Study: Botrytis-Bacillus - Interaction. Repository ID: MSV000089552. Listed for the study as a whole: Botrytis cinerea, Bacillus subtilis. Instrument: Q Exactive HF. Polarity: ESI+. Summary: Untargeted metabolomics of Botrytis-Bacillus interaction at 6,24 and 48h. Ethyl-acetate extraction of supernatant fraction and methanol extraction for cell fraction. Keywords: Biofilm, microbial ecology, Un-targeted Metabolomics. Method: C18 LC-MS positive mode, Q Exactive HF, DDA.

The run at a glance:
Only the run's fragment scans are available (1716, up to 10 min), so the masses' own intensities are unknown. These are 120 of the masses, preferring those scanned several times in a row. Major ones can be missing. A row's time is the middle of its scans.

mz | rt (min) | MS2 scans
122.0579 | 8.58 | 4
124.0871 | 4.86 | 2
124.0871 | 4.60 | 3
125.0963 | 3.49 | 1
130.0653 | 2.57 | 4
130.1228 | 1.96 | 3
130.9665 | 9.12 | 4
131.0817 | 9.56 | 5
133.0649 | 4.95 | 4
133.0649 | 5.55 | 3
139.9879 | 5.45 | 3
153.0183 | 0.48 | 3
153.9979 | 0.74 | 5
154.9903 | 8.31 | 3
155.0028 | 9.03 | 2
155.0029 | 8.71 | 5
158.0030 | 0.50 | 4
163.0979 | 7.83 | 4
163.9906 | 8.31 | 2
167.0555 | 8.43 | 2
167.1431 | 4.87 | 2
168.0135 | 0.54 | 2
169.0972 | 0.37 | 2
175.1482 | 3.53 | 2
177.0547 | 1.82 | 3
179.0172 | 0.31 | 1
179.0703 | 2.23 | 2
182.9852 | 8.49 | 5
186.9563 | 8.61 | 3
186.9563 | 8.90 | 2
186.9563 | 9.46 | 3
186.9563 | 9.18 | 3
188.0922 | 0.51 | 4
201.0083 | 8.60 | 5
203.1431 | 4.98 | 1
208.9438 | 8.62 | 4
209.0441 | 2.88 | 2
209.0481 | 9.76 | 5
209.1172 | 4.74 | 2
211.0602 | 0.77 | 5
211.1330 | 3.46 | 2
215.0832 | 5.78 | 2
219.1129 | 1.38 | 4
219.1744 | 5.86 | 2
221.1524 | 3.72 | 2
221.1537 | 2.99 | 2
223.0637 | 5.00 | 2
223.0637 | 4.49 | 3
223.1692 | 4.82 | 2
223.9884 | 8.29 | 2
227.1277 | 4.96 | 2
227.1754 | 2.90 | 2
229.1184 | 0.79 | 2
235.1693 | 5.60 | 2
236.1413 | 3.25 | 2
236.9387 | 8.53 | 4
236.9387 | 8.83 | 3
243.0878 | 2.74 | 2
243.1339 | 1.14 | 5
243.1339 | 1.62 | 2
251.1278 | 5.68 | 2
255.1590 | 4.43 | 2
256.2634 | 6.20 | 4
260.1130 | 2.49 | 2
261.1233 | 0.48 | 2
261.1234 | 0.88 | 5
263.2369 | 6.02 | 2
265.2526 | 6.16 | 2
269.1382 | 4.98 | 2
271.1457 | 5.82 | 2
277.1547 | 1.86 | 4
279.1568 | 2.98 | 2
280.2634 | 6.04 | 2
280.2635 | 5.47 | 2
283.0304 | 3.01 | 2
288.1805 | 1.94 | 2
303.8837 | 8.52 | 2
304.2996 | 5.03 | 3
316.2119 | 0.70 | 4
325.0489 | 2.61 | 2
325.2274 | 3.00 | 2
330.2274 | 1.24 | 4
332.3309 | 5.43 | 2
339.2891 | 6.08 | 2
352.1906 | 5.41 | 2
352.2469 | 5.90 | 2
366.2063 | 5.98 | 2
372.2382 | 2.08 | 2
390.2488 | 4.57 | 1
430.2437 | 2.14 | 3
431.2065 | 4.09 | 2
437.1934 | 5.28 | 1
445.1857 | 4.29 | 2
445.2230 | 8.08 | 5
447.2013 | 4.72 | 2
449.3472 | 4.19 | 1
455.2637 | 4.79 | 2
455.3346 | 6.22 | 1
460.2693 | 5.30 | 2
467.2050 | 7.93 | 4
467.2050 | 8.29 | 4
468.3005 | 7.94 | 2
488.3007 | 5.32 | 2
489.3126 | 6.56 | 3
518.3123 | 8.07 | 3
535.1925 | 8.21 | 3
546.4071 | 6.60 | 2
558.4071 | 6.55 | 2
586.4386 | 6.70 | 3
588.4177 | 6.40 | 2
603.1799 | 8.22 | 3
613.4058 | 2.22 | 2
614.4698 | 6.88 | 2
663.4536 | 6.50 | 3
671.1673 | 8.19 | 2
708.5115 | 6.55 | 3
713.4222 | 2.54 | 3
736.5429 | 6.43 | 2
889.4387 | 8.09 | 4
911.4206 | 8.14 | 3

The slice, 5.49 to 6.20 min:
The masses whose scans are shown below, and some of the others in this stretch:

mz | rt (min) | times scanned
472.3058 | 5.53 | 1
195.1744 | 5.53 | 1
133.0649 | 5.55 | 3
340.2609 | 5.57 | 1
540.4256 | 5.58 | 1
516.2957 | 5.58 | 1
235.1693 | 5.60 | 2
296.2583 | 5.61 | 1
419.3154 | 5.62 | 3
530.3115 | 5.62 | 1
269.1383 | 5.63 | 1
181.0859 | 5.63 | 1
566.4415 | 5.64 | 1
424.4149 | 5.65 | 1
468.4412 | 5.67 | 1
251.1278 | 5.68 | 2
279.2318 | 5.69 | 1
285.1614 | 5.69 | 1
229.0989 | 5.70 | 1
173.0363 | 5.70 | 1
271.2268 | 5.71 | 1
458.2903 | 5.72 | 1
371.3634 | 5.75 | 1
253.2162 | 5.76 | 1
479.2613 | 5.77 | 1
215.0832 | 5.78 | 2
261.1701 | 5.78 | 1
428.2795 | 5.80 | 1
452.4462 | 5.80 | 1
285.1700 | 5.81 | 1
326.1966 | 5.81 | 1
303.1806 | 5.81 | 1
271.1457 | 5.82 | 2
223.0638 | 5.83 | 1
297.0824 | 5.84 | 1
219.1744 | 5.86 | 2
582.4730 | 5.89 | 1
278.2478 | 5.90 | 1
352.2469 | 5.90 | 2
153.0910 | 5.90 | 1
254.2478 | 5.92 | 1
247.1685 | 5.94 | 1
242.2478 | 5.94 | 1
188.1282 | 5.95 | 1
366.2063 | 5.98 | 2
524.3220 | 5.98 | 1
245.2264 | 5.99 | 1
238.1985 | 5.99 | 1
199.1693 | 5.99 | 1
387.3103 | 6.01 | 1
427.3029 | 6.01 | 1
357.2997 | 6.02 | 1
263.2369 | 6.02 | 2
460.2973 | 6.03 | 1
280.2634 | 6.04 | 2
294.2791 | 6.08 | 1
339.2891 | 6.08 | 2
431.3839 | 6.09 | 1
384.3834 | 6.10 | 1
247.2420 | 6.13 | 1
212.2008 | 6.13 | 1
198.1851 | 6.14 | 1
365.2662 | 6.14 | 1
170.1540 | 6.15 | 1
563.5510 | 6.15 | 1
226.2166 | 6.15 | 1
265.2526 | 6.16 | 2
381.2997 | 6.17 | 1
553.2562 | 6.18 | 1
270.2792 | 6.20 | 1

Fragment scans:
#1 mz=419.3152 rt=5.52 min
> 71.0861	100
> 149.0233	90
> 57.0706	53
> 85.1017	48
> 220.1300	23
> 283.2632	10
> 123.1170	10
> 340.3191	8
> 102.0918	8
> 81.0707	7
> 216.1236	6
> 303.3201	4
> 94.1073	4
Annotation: Likely formula C26H42O4 ([M+H]+, ion C26H43O4+). Confidence 0.95. Class: Benzene and substituted derivatives.
Fragment ions: 57.0706 C4H9+; 71.0861 C5H11+; 81.0707 C6H9+; 85.1017 C6H13+; 123.1170 C9H15+; 149.0233 C8H5O3+; 283.2632 C18H35O2+

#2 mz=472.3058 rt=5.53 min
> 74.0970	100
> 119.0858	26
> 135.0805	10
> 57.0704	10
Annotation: Precursor ion composition C28H42NO5+; no structure assigned.
Fragment ions: 57.0704 C4H9+; 74.0970 C4H12N+; 119.0858 C9H11+; 135.0805 C9H11O+

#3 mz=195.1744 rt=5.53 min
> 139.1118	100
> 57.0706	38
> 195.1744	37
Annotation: Likely formula C13H22O ([M+H]+, ion C13H23O+). Confidence 0.90.
Fragment ions: 57.0706 C4H9+; 139.1118 C9H15O+; 195.1744 C13H23O+ precursor

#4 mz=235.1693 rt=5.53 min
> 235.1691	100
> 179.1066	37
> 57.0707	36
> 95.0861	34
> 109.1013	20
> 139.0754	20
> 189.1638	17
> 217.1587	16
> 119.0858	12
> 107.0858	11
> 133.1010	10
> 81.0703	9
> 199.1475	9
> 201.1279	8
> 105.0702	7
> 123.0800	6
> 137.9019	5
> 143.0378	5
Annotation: Likely formula C15H22O2 ([M+H]+, ion C15H23O2+). This scan alone may not settle the call. Confidence 0.85.
Candidates for C15H22O2 [M+H]+, with the chance of each: 0.43 Valerenic acid, CC(=CC1CCC(C)C2CCC(C)=C12)C(=O)O; 0.04 CC1(C)CCCC2(C)C3C(=O)COC3=CCC12; 0.04 Drimenin, CC1(C)CCCC2(C)C3C(=O)OCC3=CCC12; 0.04 CC1(C)CCCC2(C)C3CC(=O)OC3=CCC12; 0.03 Cinnamolide, CC1(C)CCCC2(C)C3COC(=O)C3=CCC12; 0.42 none of these
Fragment ions: 57.0707 C4H9+; 81.0703 C6H9+; 95.0861 C7H11+; 105.0702 C8H9+; 107.0858 C8H11+; 109.1013 C8H13+; 119.0858 C9H11+; 123.0800 C8H11O+; 133.1010 C10H13+; 139.0754 C8H11O2+; 179.1066 C11H15O2+; 189.1638 C14H21+; 201.1279 C14H17O+; 217.1587 C15H21O+; 235.1691 C15H23O2+ precursor

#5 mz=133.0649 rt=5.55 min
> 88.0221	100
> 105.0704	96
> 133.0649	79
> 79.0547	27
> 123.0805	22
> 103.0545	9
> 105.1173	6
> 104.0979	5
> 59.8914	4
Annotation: Ion formula C9H9O+; adduct and structure open. Confidence 1.00.
Fragment ions: 79.0547 C6H7+; 103.0545 C8H7+; 105.0704 C8H9+; 133.0649 C9H9O+ precursor

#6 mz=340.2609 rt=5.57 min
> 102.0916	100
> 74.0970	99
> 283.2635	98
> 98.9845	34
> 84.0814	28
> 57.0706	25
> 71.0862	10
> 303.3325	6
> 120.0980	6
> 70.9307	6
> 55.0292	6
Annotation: Small ions: 102.0916 C5H12NO+, 84.0814 C5H10N+, 74.0970 C4H12N+, 71.0862 C5H11+, 55.0292 C2H3N2+. No formula scored well. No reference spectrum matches.

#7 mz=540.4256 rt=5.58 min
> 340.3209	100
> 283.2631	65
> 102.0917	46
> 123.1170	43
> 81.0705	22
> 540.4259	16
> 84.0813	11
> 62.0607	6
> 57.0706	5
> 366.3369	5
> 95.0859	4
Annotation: Likely formula C31H57NO6 ([M+H]+, ion C31H58NO6+). Confidence 0.96. Class: Fatty Acyls.
Candidates for C31H57NO6 [M+H]+, with the chance of each: 0.23 CCCCCCCCCCCCCCCC(=O)OCCN1C(C)(C)CC(OC(=O)CCC(=O)O)CC1(C)C (in silico); 0.77 none of these
Fragment ions: 57.0706 C4H9+; 62.0607 C2H8NO+; 81.0705 C6H9+; 84.0813 C5H10N+; 95.0859 C7H11+; 102.0917 C5H12NO+; 123.1170 C9H15+; 283.2631 C18H35O2+; 366.3369 C23H44NO2+; 540.4259 C31H58NO6+ precursor

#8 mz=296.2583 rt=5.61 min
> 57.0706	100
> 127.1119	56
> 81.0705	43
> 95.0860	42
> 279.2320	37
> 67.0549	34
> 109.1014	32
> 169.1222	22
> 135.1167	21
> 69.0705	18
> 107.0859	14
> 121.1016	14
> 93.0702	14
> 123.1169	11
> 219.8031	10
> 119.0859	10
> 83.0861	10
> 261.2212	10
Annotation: Ion formula C18H34NO2+; adduct and structure open. Confidence 0.99.
Fragment ions: 57.0706 C4H9+; 67.0549 C5H7+; 69.0705 C5H9+; 81.0705 C6H9+; 83.0861 C6H11+; 93.0702 C7H9+; 95.0860 C7H11+; 107.0859 C8H11+; 109.1014 C8H13+; 119.0859 C9H11+; 121.1016 C9H13+; 123.1169 C9H15+; 127.1119 C8H15O+; 135.1167 C10H15+; 169.1222 C10H17O2+; 261.2212 C18H29O+; 279.2320 C18H31O2+

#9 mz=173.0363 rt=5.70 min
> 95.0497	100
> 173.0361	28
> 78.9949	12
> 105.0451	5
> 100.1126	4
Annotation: Tentative composition C7H10O3P+.

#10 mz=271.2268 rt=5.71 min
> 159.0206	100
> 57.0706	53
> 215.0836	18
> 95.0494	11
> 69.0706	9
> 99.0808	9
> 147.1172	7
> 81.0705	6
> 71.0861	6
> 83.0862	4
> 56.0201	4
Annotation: Tentative composition C16H31O3+. Another ion of the same compound would help confirm this. Some main peaks are unassigned, so the spectrum may be mixed.

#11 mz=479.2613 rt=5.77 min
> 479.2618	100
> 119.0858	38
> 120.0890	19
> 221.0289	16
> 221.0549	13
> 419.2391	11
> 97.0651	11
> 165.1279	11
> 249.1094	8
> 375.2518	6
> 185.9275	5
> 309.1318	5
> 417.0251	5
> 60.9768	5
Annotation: Tentative composition C24H40NaO8+. This scan alone may not settle the call.

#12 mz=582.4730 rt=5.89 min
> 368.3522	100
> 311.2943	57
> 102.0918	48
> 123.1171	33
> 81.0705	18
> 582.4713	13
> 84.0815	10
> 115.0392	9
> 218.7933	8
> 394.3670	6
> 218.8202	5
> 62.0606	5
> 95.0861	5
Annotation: Ion formula C34H64NO6+; adduct and structure open.

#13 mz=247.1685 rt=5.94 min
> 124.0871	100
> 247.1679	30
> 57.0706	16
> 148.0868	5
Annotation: The ion at 124.0871 would be the monomer if this is a proton-bound dimer. Small ions: 124.0871 C6H10N3+. Ranked ion formulas (unconfirmed): C11H24ClN4+, score 0.20. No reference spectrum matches.

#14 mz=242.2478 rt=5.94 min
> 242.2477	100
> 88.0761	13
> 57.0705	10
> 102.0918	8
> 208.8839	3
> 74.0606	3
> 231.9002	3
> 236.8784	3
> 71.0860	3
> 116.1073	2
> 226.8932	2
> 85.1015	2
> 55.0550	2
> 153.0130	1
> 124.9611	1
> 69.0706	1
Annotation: Likely formula C15H31NO ([M+H]+, ion C15H32NO+). Confidence 0.99.
Candidates for C15H31NO [M+H]+, with the chance of each: 0.44 Pentadecanamide, CCCCCCCCCCCCCCC(N)=O; 0.56 none of these
Fragment ions: 55.0550 C4H7+; 57.0705 C4H9+; 69.0706 C5H9+; 71.0860 C5H11+; 74.0606 C3H8NO+; 85.1015 C6H13+; 88.0761 C4H10NO+; 102.0918 C5H12NO+; 116.1073 C6H14NO+; 242.2477 C15H32NO+ precursor

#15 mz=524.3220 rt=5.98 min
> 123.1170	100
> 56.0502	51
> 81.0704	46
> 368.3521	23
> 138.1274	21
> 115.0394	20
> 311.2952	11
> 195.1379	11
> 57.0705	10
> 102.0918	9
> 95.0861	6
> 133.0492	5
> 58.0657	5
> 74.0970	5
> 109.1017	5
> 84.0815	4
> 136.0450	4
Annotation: Tentative composition C28H46NO8+. Confidence 0.81.
Fragment ions: 56.0502 C3H6N+; 57.0705 C4H9+; 58.0657 C3H8N+; 74.0970 C4H12N+; 81.0704 C6H9+; 84.0815 C5H10N+; 95.0861 C7H11+; 102.0918 C5H12NO+; 109.1017 C8H13+; 115.0394 C5H7O3+; 123.1170 C9H15+; 133.0492 C5H9O4+; 138.1274 C9H16N+; 195.1379 C12H19O2+; 311.2952 C20H39O2+

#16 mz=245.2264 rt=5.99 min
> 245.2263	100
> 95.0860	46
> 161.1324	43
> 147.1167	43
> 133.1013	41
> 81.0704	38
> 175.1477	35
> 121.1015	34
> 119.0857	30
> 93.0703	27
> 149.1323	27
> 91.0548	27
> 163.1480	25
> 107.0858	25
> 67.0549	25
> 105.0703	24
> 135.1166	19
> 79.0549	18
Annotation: Small ions: 133.1013 C10H13+, 121.1015 C9H13+, 119.0857 C9H11+, 107.0858 C8H11+, 105.0703 C8H9+, 95.0860 C7H11+, 93.0703 C7H9+, 91.0548 C7H7+, 81.0704 C6H9+, 79.0549 C6H7+. No formula scored well. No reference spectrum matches.

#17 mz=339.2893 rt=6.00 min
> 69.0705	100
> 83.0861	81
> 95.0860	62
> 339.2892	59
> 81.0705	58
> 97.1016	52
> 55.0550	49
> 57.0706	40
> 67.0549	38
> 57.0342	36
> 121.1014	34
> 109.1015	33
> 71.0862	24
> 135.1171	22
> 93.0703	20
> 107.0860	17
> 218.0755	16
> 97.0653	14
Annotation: Ion formula C21H39O3+; adduct and structure open. Confidence 1.00. Class: Glycerolipids.
Fragment ions: 55.0550 C4H7+; 57.0342 C3H5O+; 57.0706 C4H9+; 67.0549 C5H7+; 69.0705 C5H9+; 71.0862 C5H11+; 81.0705 C6H9+; 83.0861 C6H11+; 93.0703 C7H9+; 95.0860 C7H11+; 97.0653 C6H9O+; 97.1016 C7H13+; 107.0860 C8H11+; 109.1015 C8H13+; 121.1014 C9H13+; 135.1171 C10H15+; 339.2892 C21H39O3+ precursor

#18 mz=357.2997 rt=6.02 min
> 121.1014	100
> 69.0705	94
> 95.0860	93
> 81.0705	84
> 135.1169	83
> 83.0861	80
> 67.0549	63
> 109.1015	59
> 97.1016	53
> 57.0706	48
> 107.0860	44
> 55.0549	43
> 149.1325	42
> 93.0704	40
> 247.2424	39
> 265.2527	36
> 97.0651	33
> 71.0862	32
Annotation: Tentatively the lipid MG 18:1 (C21H40O4, [M+H]+). Confidence 0.51.
Fragment ions: 55.0549 C4H7+; 57.0706 C4H9+; 67.0549 C5H7+; 69.0705 C5H9+; 71.0862 C5H11+; 81.0705 C6H9+; 83.0861 C6H11+; 93.0704 C7H9+; 95.0860 C7H11+; 97.0651 C6H9O+; 97.1016 C7H13+; 107.0860 C8H11+; 109.1015 C8H13+; 121.1014 C9H13+; 135.1169 C10H15+; 149.1325 C11H17+; 247.2424 C18H31+; 265.2527 C18H33O+

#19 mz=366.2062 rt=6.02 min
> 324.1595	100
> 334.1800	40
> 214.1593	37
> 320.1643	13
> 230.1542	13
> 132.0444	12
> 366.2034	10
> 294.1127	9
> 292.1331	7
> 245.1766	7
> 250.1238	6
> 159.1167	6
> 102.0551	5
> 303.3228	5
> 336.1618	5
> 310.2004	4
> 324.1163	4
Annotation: Ion formula C23H28NO3+; adduct and structure open. Confidence 0.92.
Candidates for C23H27NO3 [M+H]+, with the chance of each: 0.15 CON=C(c1ccc(C(=O)O)cc1)c1ccc2c(c1)C(C)(C)CCC2(C)C; 0.85 none of these
Fragment ions: 102.0551 C4H8NO2+; 132.0444 C8H6NO+; 159.1167 C12H15+; 214.1593 C15H20N+; 230.1542 C15H20NO+; 250.1238 C17H16NO+; 292.1331 C19H18NO2+; 294.1127 C18H16NO3+; 324.1595 C20H22NO3+; 366.2034 C23H28NO3+ precursor

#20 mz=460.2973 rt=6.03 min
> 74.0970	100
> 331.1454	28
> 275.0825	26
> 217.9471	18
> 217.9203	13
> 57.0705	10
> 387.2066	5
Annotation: Small ions: 74.0970 C4H12N+, 57.0705 C4H9+. No formula scored well. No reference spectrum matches.

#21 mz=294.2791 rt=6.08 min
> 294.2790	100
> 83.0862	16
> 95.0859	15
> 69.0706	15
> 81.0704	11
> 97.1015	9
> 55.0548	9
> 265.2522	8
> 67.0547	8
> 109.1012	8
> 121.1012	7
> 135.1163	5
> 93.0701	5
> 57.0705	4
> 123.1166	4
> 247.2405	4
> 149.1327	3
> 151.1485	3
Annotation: Ion formula C19H36NO+; adduct and structure open. Confidence 1.00.
Fragment ions: 55.0548 C4H7+; 57.0705 C4H9+; 67.0547 C5H7+; 69.0706 C5H9+; 81.0704 C6H9+; 83.0862 C6H11+; 93.0701 C7H9+; 95.0859 C7H11+; 97.1015 C7H13+; 109.1012 C8H13+; 121.1012 C9H13+; 123.1166 C9H15+; 135.1163 C10H15+; 149.1327 C11H17+; 151.1485 C11H19+; 294.2790 C19H36NO+ precursor

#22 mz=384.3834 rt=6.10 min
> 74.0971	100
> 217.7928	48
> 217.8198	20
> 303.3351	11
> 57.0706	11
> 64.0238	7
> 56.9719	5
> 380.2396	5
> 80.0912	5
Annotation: Tentative composition C24H50NO2+. Confidence 0.90.
Fragment ions: 57.0706 C4H9+; 74.0971 C4H12N+

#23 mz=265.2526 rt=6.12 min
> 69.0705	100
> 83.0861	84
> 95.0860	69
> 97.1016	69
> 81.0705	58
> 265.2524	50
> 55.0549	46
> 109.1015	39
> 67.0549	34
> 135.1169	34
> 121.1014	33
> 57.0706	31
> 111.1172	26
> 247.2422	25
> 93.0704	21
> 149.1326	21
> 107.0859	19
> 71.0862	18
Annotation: Ion formula C18H33O+; adduct and structure open. Confidence 1.00. Class: Fatty Acyls.
Fragment ions: 55.0549 C4H7+; 57.0706 C4H9+; 67.0549 C5H7+; 69.0705 C5H9+; 71.0862 C5H11+; 81.0705 C6H9+; 83.0861 C6H11+; 93.0704 C7H9+; 95.0860 C7H11+; 97.1016 C7H13+; 107.0859 C8H11+; 109.1015 C8H13+; 111.1172 C8H15+; 121.1014 C9H13+; 135.1169 C10H15+; 149.1326 C11H17+; 247.2422 C18H31+; 265.2524 C18H33O+ precursor

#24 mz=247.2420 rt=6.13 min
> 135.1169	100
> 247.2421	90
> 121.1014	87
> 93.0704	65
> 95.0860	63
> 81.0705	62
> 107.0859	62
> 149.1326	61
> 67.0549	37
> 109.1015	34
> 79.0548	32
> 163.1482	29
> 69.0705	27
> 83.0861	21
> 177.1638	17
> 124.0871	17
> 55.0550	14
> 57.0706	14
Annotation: Ion formula C18H31+; adduct and structure open. Confidence 1.00.
Fragment ions: 55.0550 C4H7+; 57.0706 C4H9+; 67.0549 C5H7+; 69.0705 C5H9+; 79.0548 C6H7+; 81.0705 C6H9+; 83.0861 C6H11+; 93.0704 C7H9+; 95.0860 C7H11+; 107.0859 C8H11+; 109.1015 C8H13+; 121.1014 C9H13+; 135.1169 C10H15+; 149.1326 C11H17+; 163.1482 C12H19+; 177.1638 C13H21+; 247.2421 C18H31+ precursor

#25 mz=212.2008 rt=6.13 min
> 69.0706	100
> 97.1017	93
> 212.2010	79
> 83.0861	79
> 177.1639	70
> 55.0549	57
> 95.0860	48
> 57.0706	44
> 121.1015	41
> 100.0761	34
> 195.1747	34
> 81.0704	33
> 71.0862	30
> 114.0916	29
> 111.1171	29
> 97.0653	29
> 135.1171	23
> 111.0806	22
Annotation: Ion formula C13H26NO+; adduct and structure open. Confidence 1.00.
Fragment ions: 55.0549 C4H7+; 57.0706 C4H9+; 69.0706 C5H9+; 71.0862 C5H11+; 81.0704 C6H9+; 83.0861 C6H11+; 95.0860 C7H11+; 97.0653 C6H9O+; 97.1017 C7H13+; 100.0761 C5H10NO+; 111.0806 C7H11O+; 111.1171 C8H15+; 114.0916 C6H12NO+; 135.1171 C10H15+; 177.1639 C13H21+; 195.1747 C13H23O+; 212.2010 C13H26NO+ precursor

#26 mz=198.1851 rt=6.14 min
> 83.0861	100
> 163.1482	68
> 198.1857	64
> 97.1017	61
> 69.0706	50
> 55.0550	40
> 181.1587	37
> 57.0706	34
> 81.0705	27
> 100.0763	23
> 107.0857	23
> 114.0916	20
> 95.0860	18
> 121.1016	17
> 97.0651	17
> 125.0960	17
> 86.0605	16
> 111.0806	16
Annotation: Ion formula C12H24NO+; adduct and structure open. Confidence 1.00.
Fragment ions: 55.0550 C4H7+; 57.0706 C4H9+; 69.0706 C5H9+; 81.0705 C6H9+; 83.0861 C6H11+; 86.0605 C4H8NO+; 95.0860 C7H11+; 97.0651 C6H9O+; 97.1017 C7H13+; 100.0763 C5H10NO+; 107.0857 C8H11+; 111.0806 C7H11O+; 114.0916 C6H12NO+; 121.1016 C9H13+; 125.0960 C8H13O+; 163.1482 C12H19+; 181.1587 C12H21O+; 198.1857 C12H24NO+ precursor

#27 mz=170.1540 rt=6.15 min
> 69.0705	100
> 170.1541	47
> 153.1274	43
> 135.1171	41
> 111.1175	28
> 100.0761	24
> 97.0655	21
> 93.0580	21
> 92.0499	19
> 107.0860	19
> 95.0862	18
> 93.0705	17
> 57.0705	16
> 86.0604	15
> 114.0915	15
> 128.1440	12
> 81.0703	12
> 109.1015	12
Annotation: Ion formula C10H20NO+; adduct and structure open. Confidence 1.00.
Fragment ions: 57.0705 C4H9+; 69.0705 C5H9+; 81.0703 C6H9+; 86.0604 C4H8NO+; 93.0705 C7H9+; 95.0862 C7H11+; 97.0655 C6H9O+; 100.0761 C5H10NO+; 107.0860 C8H11+; 109.1015 C8H13+; 111.1175 C8H15+; 114.0915 C6H12NO+; 128.1440 C8H18N+; 135.1171 C10H15+; 153.1274 C10H17O+; 170.1541 C10H20NO+ precursor

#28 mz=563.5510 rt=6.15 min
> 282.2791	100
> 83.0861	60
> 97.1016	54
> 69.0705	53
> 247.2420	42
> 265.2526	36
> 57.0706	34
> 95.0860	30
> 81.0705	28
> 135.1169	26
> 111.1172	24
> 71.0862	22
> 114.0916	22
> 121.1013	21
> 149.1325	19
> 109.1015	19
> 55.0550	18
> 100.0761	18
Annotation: Ion formula C36H71N2O2+; adduct and structure open. Confidence 1.00. Class: Fatty Acyls.
Fragment ions: 55.0550 C4H7+; 57.0706 C4H9+; 69.0705 C5H9+; 71.0862 C5H11+; 81.0705 C6H9+; 83.0861 C6H11+; 95.0860 C7H11+; 97.1016 C7H13+; 100.0761 C5H10NO+; 109.1015 C8H13+; 111.1172 C8H15+; 114.0916 C6H12NO+; 121.1013 C9H13+; 135.1169 C10H15+; 149.1325 C11H17+; 247.2420 C18H31+; 265.2526 C18H33O+; 282.2791 C18H36NO+

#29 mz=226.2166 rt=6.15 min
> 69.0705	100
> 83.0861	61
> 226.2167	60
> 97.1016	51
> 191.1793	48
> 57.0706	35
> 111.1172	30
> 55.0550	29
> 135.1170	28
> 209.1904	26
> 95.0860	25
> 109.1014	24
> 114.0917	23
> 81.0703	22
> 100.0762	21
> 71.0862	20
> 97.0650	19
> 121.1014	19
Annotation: Ion formula C14H28NO+; adduct and structure open. Confidence 1.00. Class: Fatty Acyls.
Fragment ions: 55.0550 C4H7+; 57.0706 C4H9+; 69.0705 C5H9+; 71.0862 C5H11+; 81.0703 C6H9+; 83.0861 C6H11+; 95.0860 C7H11+; 97.0650 C6H9O+; 97.1016 C7H13+; 100.0762 C5H10NO+; 109.1014 C8H13+; 111.1172 C8H15+; 114.0917 C6H12NO+; 121.1014 C9H13+; 191.1793 C14H23+; 209.1904 C14H25O+; 226.2167 C14H28NO+ precursor

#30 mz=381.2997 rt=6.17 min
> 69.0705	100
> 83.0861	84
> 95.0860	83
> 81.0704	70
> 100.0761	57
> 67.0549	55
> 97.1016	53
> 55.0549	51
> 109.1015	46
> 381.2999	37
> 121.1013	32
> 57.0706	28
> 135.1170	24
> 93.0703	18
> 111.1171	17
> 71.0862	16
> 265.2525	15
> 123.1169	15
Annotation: Ion formula C23H41O4+; adduct and structure open. Confidence 1.00. Class: Glycerolipids.
Fragment ions: 55.0549 C4H7+; 57.0706 C4H9+; 67.0549 C5H7+; 69.0705 C5H9+; 71.0862 C5H11+; 81.0704 C6H9+; 83.0861 C6H11+; 93.0703 C7H9+; 95.0860 C7H11+; 97.1016 C7H13+; 109.1015 C8H13+; 111.1171 C8H15+; 121.1013 C9H13+; 123.1169 C9H15+; 135.1170 C10H15+; 265.2525 C18H33O+; 381.2999 C23H41O4+ precursor

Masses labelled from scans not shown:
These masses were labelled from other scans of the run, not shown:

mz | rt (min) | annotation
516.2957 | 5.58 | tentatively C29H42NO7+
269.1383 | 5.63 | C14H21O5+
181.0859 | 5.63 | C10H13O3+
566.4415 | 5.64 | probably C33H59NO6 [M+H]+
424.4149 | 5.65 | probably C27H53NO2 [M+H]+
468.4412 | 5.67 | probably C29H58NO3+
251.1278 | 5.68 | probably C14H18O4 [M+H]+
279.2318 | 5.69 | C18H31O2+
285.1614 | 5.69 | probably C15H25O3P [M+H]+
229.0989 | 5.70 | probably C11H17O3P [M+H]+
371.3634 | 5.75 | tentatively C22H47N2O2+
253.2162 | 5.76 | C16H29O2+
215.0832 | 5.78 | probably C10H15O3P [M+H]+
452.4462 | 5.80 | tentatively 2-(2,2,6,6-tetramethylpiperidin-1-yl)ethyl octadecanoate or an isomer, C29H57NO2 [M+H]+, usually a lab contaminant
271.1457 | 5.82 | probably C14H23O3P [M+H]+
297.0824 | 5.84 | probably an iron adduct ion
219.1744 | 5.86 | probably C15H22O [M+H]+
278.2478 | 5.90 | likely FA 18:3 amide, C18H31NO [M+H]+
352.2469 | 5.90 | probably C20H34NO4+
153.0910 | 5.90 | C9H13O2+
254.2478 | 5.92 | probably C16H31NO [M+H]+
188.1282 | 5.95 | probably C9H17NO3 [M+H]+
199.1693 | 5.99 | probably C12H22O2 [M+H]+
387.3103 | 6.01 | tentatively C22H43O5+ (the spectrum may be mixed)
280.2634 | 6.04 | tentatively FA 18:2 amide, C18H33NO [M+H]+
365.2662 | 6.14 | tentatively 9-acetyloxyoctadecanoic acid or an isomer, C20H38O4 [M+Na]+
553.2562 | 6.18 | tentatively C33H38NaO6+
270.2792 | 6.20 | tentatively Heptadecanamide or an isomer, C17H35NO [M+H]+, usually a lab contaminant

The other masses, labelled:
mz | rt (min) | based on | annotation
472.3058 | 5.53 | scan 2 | C28H42NO5+
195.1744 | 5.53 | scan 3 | probably C13H22O [M+H]+
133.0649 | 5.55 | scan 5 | C9H9O+
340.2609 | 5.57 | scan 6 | unassigned
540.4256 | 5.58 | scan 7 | probably C31H57NO6 [M+H]+
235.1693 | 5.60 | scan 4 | probably C15H22O2 [M+H]+
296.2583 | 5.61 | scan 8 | C18H34NO2+
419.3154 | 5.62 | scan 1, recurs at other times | probably C26H42O4 [M+H]+ (perhaps background, or a peak's tail)
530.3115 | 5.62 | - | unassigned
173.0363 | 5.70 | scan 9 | tentatively C7H10O3P+
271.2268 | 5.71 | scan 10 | tentatively C16H31O3+ (the spectrum may be mixed)
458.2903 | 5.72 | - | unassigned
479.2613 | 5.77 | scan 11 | tentatively C24H40NaO8+
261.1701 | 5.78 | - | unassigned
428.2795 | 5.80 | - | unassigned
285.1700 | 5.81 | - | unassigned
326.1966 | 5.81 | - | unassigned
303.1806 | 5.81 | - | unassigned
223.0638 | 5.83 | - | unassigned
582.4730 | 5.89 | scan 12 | probably C34H64NO6+
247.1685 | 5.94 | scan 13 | unassigned
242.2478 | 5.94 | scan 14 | probably C15H31NO [M+H]+
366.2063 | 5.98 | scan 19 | C23H28NO3+
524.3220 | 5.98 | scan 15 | tentatively C28H46NO8+
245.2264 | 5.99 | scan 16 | unassigned
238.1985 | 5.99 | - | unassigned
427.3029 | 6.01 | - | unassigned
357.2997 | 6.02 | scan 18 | tentatively MG 18:1, C21H40O4 [M+H]+
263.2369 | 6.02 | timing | probably [M+H-NH3]+ of the molecule that gives 280.2634 (tentatively FA 18:2 amide)
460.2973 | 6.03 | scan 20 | unassigned
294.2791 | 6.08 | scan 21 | C19H36NO+
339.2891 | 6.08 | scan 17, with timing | probably [M+H-H2O]+ of the molecule that gives 357.2997 (tentatively MG 18:1)
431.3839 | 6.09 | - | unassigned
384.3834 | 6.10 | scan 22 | tentatively C24H50NO2+
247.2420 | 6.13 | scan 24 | C18H31+
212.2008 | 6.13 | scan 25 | C13H26NO+
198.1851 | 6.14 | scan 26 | C12H24NO+
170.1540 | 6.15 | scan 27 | C10H20NO+
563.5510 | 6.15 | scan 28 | C36H71N2O2+
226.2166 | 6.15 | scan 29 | C14H28NO+
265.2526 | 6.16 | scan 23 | C18H33O+
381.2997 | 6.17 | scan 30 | C23H41O4+

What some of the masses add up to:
- At 6.02 min, 2 masses probably come from one molecule, tentatively MG 18:1 (C21H40O4): 357.2997 [M+H]+ and 339.2891 [M+H-H2O]+.
- At 6.04 min, 2 masses probably come from one molecule, tentatively FA 18:2 amide (C18H33NO): 280.2634 [M+H]+ and 263.2369 [M+H-NH3]+.